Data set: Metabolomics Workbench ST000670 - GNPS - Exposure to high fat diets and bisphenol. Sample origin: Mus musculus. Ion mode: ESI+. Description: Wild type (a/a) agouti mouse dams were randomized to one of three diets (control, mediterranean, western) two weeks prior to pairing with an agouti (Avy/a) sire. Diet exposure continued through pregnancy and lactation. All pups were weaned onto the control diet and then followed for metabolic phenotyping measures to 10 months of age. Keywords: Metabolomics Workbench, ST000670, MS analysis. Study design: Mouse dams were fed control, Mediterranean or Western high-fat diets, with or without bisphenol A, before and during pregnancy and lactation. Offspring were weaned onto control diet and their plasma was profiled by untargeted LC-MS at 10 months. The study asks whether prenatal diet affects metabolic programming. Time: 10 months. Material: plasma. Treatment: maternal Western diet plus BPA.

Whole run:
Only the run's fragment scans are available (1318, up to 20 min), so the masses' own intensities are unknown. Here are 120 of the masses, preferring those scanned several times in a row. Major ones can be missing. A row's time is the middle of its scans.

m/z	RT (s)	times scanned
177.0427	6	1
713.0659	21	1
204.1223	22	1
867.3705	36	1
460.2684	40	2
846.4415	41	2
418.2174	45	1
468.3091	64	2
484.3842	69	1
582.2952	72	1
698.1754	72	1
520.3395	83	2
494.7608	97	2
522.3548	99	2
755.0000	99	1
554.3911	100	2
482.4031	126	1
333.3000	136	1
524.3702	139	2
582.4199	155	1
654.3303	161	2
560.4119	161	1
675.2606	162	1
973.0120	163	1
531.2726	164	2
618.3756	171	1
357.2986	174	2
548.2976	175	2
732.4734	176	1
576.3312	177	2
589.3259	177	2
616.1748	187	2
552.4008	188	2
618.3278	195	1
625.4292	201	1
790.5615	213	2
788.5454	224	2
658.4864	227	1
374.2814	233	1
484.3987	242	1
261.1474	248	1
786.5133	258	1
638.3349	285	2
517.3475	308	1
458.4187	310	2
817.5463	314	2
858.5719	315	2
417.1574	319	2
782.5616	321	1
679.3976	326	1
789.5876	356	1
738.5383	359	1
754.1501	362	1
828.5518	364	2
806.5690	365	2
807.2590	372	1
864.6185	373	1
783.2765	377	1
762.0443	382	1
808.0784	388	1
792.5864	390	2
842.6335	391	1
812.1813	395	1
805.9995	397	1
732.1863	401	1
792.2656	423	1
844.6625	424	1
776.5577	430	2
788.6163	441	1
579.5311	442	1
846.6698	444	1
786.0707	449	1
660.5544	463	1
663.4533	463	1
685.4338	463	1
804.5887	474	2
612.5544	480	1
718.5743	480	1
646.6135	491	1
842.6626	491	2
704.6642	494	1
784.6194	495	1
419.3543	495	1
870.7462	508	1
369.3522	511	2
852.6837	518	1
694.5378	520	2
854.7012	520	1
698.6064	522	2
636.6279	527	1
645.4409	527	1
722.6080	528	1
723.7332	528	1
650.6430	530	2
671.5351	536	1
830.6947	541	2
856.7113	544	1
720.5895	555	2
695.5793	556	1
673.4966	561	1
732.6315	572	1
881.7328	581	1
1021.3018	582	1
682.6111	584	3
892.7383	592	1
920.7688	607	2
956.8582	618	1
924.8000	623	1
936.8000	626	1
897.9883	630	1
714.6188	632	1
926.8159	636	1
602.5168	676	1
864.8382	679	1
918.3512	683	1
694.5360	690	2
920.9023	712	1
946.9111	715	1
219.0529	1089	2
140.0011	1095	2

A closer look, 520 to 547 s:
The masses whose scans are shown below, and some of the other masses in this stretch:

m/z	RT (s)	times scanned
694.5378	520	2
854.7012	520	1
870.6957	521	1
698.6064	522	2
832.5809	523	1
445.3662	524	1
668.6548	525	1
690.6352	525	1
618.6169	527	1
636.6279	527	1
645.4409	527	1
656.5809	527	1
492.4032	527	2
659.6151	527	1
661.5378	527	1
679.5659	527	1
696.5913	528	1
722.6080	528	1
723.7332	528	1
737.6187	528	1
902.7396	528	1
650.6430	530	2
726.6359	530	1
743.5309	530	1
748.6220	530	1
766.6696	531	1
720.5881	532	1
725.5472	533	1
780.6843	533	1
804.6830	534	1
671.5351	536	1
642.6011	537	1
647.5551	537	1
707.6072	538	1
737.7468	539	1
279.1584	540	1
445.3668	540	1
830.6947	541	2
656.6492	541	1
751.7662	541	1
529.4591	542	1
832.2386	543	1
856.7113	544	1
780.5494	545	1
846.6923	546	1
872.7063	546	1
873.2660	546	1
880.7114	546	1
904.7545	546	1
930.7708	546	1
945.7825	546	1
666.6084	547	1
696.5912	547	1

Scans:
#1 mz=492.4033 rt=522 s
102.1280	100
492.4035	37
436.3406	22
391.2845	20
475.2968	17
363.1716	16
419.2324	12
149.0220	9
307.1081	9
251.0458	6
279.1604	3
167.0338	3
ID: Best ion formula, uncertain: C30H54NO4+.
Peak formulas, by exact mass: 102.1280 C6H16N+ | 391.2845 C24H39O4+ | 436.3406 C26H46NO4+ (C4H8 lost) | 492.4035 C30H54NO4+ (precursor)

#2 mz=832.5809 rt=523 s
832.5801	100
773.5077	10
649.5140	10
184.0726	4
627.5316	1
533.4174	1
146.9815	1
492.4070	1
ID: Likely formula C46H84NO8P ([M+Na]+, ion C46H84NNaO8P+). Class: Glycerophospholipids.
Peak formulas, by exact mass: 146.9815 C2H5NaO4P+ | 773.5077 C43H75NaO8P+ (C3H9N lost) | 832.5801 C46H84NNaO8P+ (precursor)

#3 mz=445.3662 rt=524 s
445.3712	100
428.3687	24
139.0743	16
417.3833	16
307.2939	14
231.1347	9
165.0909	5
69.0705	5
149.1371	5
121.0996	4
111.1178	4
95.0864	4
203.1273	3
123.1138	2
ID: Low-mass fragments fit 95.0864 C7H11+, 69.0705 C5H9+. Formula: undetermined. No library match.

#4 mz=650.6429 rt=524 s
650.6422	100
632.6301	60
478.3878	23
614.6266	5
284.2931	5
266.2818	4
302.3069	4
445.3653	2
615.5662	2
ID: Likely formula C42H83NO3 ([M+H]+, ion C42H84NO3+). Class: Sphingolipids. This scan alone may not settle the call.
Peak formulas, by exact mass: 284.2931 C18H38NO+ | 302.3069 C18H40NO2+ | 614.6266 C42H80NO+ (2 H2O lost) | 632.6301 C42H82NO2+ (H2O lost) | 650.6422 C42H84NO3+ (precursor)

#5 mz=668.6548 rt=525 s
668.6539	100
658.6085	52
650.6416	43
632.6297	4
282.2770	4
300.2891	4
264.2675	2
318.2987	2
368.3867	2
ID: Ion formula C42H86NO4+; adduct and structure open.

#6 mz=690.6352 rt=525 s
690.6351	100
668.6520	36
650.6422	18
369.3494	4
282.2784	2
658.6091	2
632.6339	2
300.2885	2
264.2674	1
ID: Ion formula C42H85NNaO4+; adduct and structure open. This ion alone may not settle the call.

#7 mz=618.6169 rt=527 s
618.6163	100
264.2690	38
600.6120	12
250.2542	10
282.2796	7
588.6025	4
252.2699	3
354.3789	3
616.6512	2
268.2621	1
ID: Ion formula C41H80NO2+; adduct and structure open. Class: Sphingolipids.
Peak formulas, by exact mass: 250.2542 C17H32N+ | 252.2699 C17H34N+ | 264.2690 C18H34N+ | 282.2796 C18H36NO+ | 618.6163 C41H80NO2+ (precursor)

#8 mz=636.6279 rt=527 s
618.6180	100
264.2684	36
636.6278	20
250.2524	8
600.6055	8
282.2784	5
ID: Cer 18:1;O2/23:0, C41H81NO3, [M+H]+; ceramide by its class-specific fragments.
Peak formulas, by exact mass: 250.2524 C17H32N+ | 264.2684 C18H34N+ | 282.2784 C18H36NO+ | 600.6055 C41H78NO+ (2 H2O lost) | 618.6180 C41H80NO2+ (H2O lost) | 636.6278 C41H82NO3+ (precursor)

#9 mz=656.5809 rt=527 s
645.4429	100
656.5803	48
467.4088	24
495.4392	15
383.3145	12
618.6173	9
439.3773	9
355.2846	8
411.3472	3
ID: triacylglycerol; TG 36:0; C39H74O6; [M+NH4]+.
Peak formulas, by exact mass: 355.2846 C21H39O4+ | 383.3145 C23H43O4+ | 439.3773 C27H51O4+ | 467.4088 C29H55O4+ | 495.4392 C31H59O4+ | 656.5803 C39H78NO6+ (precursor)

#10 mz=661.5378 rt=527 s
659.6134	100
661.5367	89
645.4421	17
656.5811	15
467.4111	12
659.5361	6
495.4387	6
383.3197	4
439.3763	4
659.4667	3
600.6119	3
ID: Appears at about the same time as scan 9, and together they fit one molecule, C39H74O6, as [M+NH4]+ there and [M+Na]+ here. The ion is then C39H74NaO6+.

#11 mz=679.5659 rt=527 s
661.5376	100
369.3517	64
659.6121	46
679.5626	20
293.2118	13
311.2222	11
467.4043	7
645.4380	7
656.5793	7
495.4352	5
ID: Best ion formula, uncertain: C45H75O4+. Much of the strong signal is not assigned to this ion.

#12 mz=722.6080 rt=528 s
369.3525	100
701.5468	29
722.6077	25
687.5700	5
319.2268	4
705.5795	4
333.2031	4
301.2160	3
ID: Likely the lipid CE 20:4;O2 (C47H76O4, [M+NH4]+).
Peak formulas, by exact mass: 369.3525 C27H45+ | 687.5700 C47H75O3+ (H2O + NH3 lost) | 722.6077 C47H80NO4+ (precursor)

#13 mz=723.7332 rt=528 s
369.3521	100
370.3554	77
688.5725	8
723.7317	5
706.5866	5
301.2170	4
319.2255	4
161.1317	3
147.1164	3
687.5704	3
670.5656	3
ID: Ranked ion formulas (unconfirmed): C46H95N2O3+, score 0.66. If right, neutral C46H94N2O3, [M+H]+. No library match.

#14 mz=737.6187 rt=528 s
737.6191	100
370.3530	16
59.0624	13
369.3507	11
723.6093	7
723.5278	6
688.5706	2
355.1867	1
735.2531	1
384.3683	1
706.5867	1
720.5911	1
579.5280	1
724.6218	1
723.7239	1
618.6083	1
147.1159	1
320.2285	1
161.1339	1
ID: Best ion formula, uncertain: C47H81N2O4+. This ion alone may not settle the call.

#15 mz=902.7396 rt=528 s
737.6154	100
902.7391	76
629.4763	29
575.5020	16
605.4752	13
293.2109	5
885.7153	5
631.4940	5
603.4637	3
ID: Ion formula C55H100NO8+; adduct and structure open. Class: Glycerolipids. This scan alone may not settle the call.
Peak formulas, by exact mass: 293.2109 C18H29O3+ | 575.5020 C37H67O4+ | 605.4752 C37H65O6+ | 629.4763 C39H65O6+ | 631.4940 C39H67O6+ | 737.6154 C44H83NO7+• | 885.7153 C55H97O8+ (NH3 lost) | 902.7391 C55H100NO8+ (precursor)

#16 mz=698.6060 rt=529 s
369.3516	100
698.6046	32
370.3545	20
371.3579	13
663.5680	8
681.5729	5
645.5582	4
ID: Likely formula C45H76O4 ([M+NH4]+, ion C45H80NO4+). Class: Steroids and steroid derivatives.
Peak formulas, by exact mass: 369.3516 C27H45+ | 663.5680 C45H75O3+ (H2O + NH3 lost) | 698.6046 C45H80NO4+ (precursor)

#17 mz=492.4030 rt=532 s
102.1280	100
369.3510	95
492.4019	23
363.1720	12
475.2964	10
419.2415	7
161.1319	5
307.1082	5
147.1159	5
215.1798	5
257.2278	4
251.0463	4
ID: Best ion formula, uncertain: C30H54NO4+. This scan alone may not settle the call.
Peak formulas, by exact mass: 102.1280 C6H16N+ | 147.1159 C11H15+ | 161.1319 C12H17+ | 215.1798 C16H23+ | 257.2278 C19H29+ | 369.3510 C27H45+ | 492.4019 C30H54NO4+ (precursor)

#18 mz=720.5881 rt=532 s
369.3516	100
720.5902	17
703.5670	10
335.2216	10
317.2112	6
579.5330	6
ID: Best ion formula, uncertain: C45H79NNaO4+. This ion alone may not settle the call.
Peak formulas, by exact mass: 317.2112 C20H29O3+ | 335.2216 C20H31O4+ | 369.3516 C27H45+ | 703.5670 C45H76NaO4+ (NH3 lost) | 720.5902 C45H79NNaO4+ (precursor)

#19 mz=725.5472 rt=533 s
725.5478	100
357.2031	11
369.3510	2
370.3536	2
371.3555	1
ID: [M+Na]+ of C47H74O4; best candidate, uncertain: CCCCCC(O)C=CC1C(=O)C=CC1CC=CCCCC(=O)OC1CCC2(C)C(=CCC3C2CCC2(C)C(C(C)CCCC(C)C)CCC32)C1.
Structure candidates for C47H74O4 [M+Na]+, most likely first: CCCCCC(O)C=CC1C(=O)C=CC1CC=CCCCC(=O)OC1CCC2(C)C(=CCC3C2CCC2(C)C(C(C)CCCC(C)C)CCC32)C1: 0.70 | none of these: 0.30
Peak formulas, by exact mass: 357.2031 C20H30NaO4+ | 725.5478 C47H74NaO4+ (precursor)

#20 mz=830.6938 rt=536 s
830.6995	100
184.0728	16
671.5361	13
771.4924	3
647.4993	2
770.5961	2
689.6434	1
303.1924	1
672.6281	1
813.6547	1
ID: Level 3: PC O-40:1 | C48H96NO7P | [M+H]+. Sum composition; the individual chains are not resolved.
Peak formulas, by exact mass: 184.0728 C5H15NO4P+ | 647.4993 C36H72O7P+ | 671.5361 C39H76O6P+ | 689.6434 C45H85O4+ | 830.6995 C48H97NO7P+ (precursor)

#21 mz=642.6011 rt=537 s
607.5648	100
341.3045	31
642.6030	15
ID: DG 18:0_18:0, C39H76O5, [M+NH4]+; diacylglycerol by its class-specific fragments.
Peak formulas, by exact mass: 341.3045 C21H41O3+ | 607.5648 C39H75O4+ (H2O + NH3 lost) | 642.6030 C39H80NO5+ (precursor)

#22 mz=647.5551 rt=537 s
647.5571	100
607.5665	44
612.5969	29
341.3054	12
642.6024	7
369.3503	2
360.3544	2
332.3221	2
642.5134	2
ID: Appears at about the same time as scan 21, and together they fit one molecule, C39H76O5, as [M+NH4]+ there and [M+Na]+ here. The ion is then C39H76NaO5+.
Peak formulas, by exact mass: 341.3054 C21H41O3+ | 647.5571 C39H76NaO5+ (precursor)

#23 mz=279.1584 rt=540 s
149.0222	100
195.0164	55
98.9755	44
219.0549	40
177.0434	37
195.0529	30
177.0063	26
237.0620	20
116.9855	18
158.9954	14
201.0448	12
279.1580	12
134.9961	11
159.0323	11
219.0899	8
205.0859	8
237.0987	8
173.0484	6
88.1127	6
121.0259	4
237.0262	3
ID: Ion formula C16H23O4+; adduct and structure open. Much of the strong signal is not assigned to this ion.

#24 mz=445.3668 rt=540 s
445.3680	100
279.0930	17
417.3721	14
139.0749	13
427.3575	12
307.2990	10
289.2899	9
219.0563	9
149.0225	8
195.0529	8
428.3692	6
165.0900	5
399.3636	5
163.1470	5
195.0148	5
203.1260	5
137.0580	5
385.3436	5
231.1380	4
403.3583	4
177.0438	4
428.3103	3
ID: Best ion formula, uncertain: C29H49O3+.
Peak formulas, by exact mass: 139.0749 C8H11O2+ | 149.0225 C8H5O3+ | 165.0900 C10H13O2+ | 231.1380 C15H19O2+ | 289.2899 C21H37+ | 307.2990 C21H39O+ | 399.3636 C28H47O+ (CH2O2 lost) | 403.3583 C27H47O2+ (C2H2O lost) | 417.3721 C28H49O2+ (CO lost) | 427.3575 C29H47O2+ (H2O lost) | 445.3680 C29H49O3+ (precursor)

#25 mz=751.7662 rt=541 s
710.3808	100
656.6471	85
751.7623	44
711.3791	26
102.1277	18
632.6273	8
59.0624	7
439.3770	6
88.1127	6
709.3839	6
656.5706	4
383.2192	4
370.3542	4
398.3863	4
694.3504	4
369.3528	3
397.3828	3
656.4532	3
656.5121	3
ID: Low-mass fragments fit 102.1277 C6H16N+, 88.1127 C5H14N+. Formula: undetermined. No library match.

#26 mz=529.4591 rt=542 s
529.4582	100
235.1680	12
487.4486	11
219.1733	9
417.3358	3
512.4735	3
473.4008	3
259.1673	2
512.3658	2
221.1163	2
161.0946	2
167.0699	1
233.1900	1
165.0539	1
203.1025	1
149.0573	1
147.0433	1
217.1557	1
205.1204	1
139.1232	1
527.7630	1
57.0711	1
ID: Best ion formula, uncertain: C35H61O3+.
Structure candidates for C35H60O3 [M+H]+, most likely first: CCCCCCCCCCCCCCCCCCOC(=O)C=Cc1cc(C(C)(C)C)c(O)c(C(C)(C)C)c1: 0.12 | none of these: 0.88
Peak formulas, by exact mass: 147.0433 C9H7O2+ | 165.0539 C9H9O3+ | 167.0699 C9H11O3+ | 219.1733 C15H23O+ | 221.1163 C13H17O3+ | 233.1900 C16H25O+ | 235.1680 C15H23O2+ | 417.3358 C27H45O3+ | 473.4008 C31H53O3+ (C4H8 lost) | 487.4486 C33H59O2+ (C2H2O lost) | 529.4582 C35H61O3+ (precursor)

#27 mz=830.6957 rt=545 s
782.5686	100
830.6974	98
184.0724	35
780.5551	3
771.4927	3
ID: Best ion formula, uncertain: C48H97NO7P+.

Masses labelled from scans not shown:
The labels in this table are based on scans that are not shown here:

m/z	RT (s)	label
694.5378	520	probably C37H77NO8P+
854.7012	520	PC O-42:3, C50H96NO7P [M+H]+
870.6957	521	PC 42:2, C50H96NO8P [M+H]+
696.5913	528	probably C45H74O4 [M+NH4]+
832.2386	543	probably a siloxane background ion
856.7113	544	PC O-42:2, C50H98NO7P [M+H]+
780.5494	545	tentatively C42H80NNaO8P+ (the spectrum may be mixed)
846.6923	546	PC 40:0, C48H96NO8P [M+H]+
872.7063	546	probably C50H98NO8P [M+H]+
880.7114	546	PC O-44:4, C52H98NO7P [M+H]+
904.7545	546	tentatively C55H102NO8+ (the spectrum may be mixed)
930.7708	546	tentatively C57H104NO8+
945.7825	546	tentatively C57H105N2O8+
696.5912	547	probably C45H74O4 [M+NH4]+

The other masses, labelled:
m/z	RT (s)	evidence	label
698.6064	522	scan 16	probably C45H76O4 [M+NH4]+
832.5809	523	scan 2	probably C46H84NO8P [M+Na]+
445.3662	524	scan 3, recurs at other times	unassigned (perhaps background, or a peak's tail)
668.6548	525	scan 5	probably C42H86NO4+
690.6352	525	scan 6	probably C42H85NNaO4+
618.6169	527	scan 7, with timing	probably [M+H-H2O]+ of the molecule that gives 636.6279 (Cer 18:1;O2/23:0)
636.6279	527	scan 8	Cer 18:1;O2/23:0, C41H81NO3 [M+H]+
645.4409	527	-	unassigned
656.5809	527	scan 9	TG 36:0, C39H74O6 [M+NH4]+
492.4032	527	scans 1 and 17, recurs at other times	tentatively C30H54NO4+ (perhaps background, or a peak's tail)
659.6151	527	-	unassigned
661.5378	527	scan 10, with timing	probably [M+Na]+ of the molecule that gives 656.5809 (TG 36:0)
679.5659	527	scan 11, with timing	probably [M+H]+ of the molecule that gives 696.5913 (C45H74O4)
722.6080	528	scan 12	likely CE 20:4;O2, C47H76O4 [M+NH4]+
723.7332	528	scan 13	unassigned
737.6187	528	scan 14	tentatively C47H81N2O4+
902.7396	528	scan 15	probably C55H100NO8+
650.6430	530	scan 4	probably C42H83NO3 [M+H]+
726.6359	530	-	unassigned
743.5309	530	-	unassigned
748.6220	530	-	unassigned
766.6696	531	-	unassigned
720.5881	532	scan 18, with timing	tentatively C45H79NNaO4+, though it may just be [M+NH4]+ of the molecule that gives 725.5472 (C47H74O4)
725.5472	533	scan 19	tentatively CCCCCC(O)C=CC1C(=O)C=CC1CC=CCCCC(=O)OC1CCC2(C)C(=CCC3C2CCC2(C)C(C(C)CCCC(C)C)CCC32)C1, C47H74O4 [M+Na]+
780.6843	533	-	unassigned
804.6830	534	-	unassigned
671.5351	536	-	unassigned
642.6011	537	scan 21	DG 18:0_18:0, C39H76O5 [M+NH4]+
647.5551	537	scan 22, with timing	probably [M+Na]+ of the molecule that gives 642.6011 (DG 18:0_18:0)
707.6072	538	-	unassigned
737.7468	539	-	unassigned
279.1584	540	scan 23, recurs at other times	probably C16H23O4+ (the spectrum may be mixed) (perhaps background, or a peak's tail)
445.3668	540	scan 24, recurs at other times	tentatively C29H49O3+ (perhaps background, or a peak's tail)
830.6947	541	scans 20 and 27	PC O-40:1, C48H96NO7P [M+H]+
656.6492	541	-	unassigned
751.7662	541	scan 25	unassigned
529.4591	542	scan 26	tentatively C35H61O3+
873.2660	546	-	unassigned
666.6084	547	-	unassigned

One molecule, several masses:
- At 527 s, 2 masses probably come from one molecule, Cer 18:1;O2/23:0 (C41H81NO3): 636.6279 [M+H]+ and 618.6169 [M+H-H2O]+.
- At 527 s, 2 masses probably come from one molecule, TG 36:0 (C39H74O6): 656.5809 [M+NH4]+ and 661.5378 [M+Na]+.
- At 528 s, 2 masses probably come from one molecule, C45H74O4: 696.5913 [M+NH4]+ and 679.5659 [M+H]+.
- At 537 s, 2 masses probably come from one molecule, DG 18:0_18:0 (C39H76O5): 642.6011 [M+NH4]+ and 647.5551 [M+Na]+.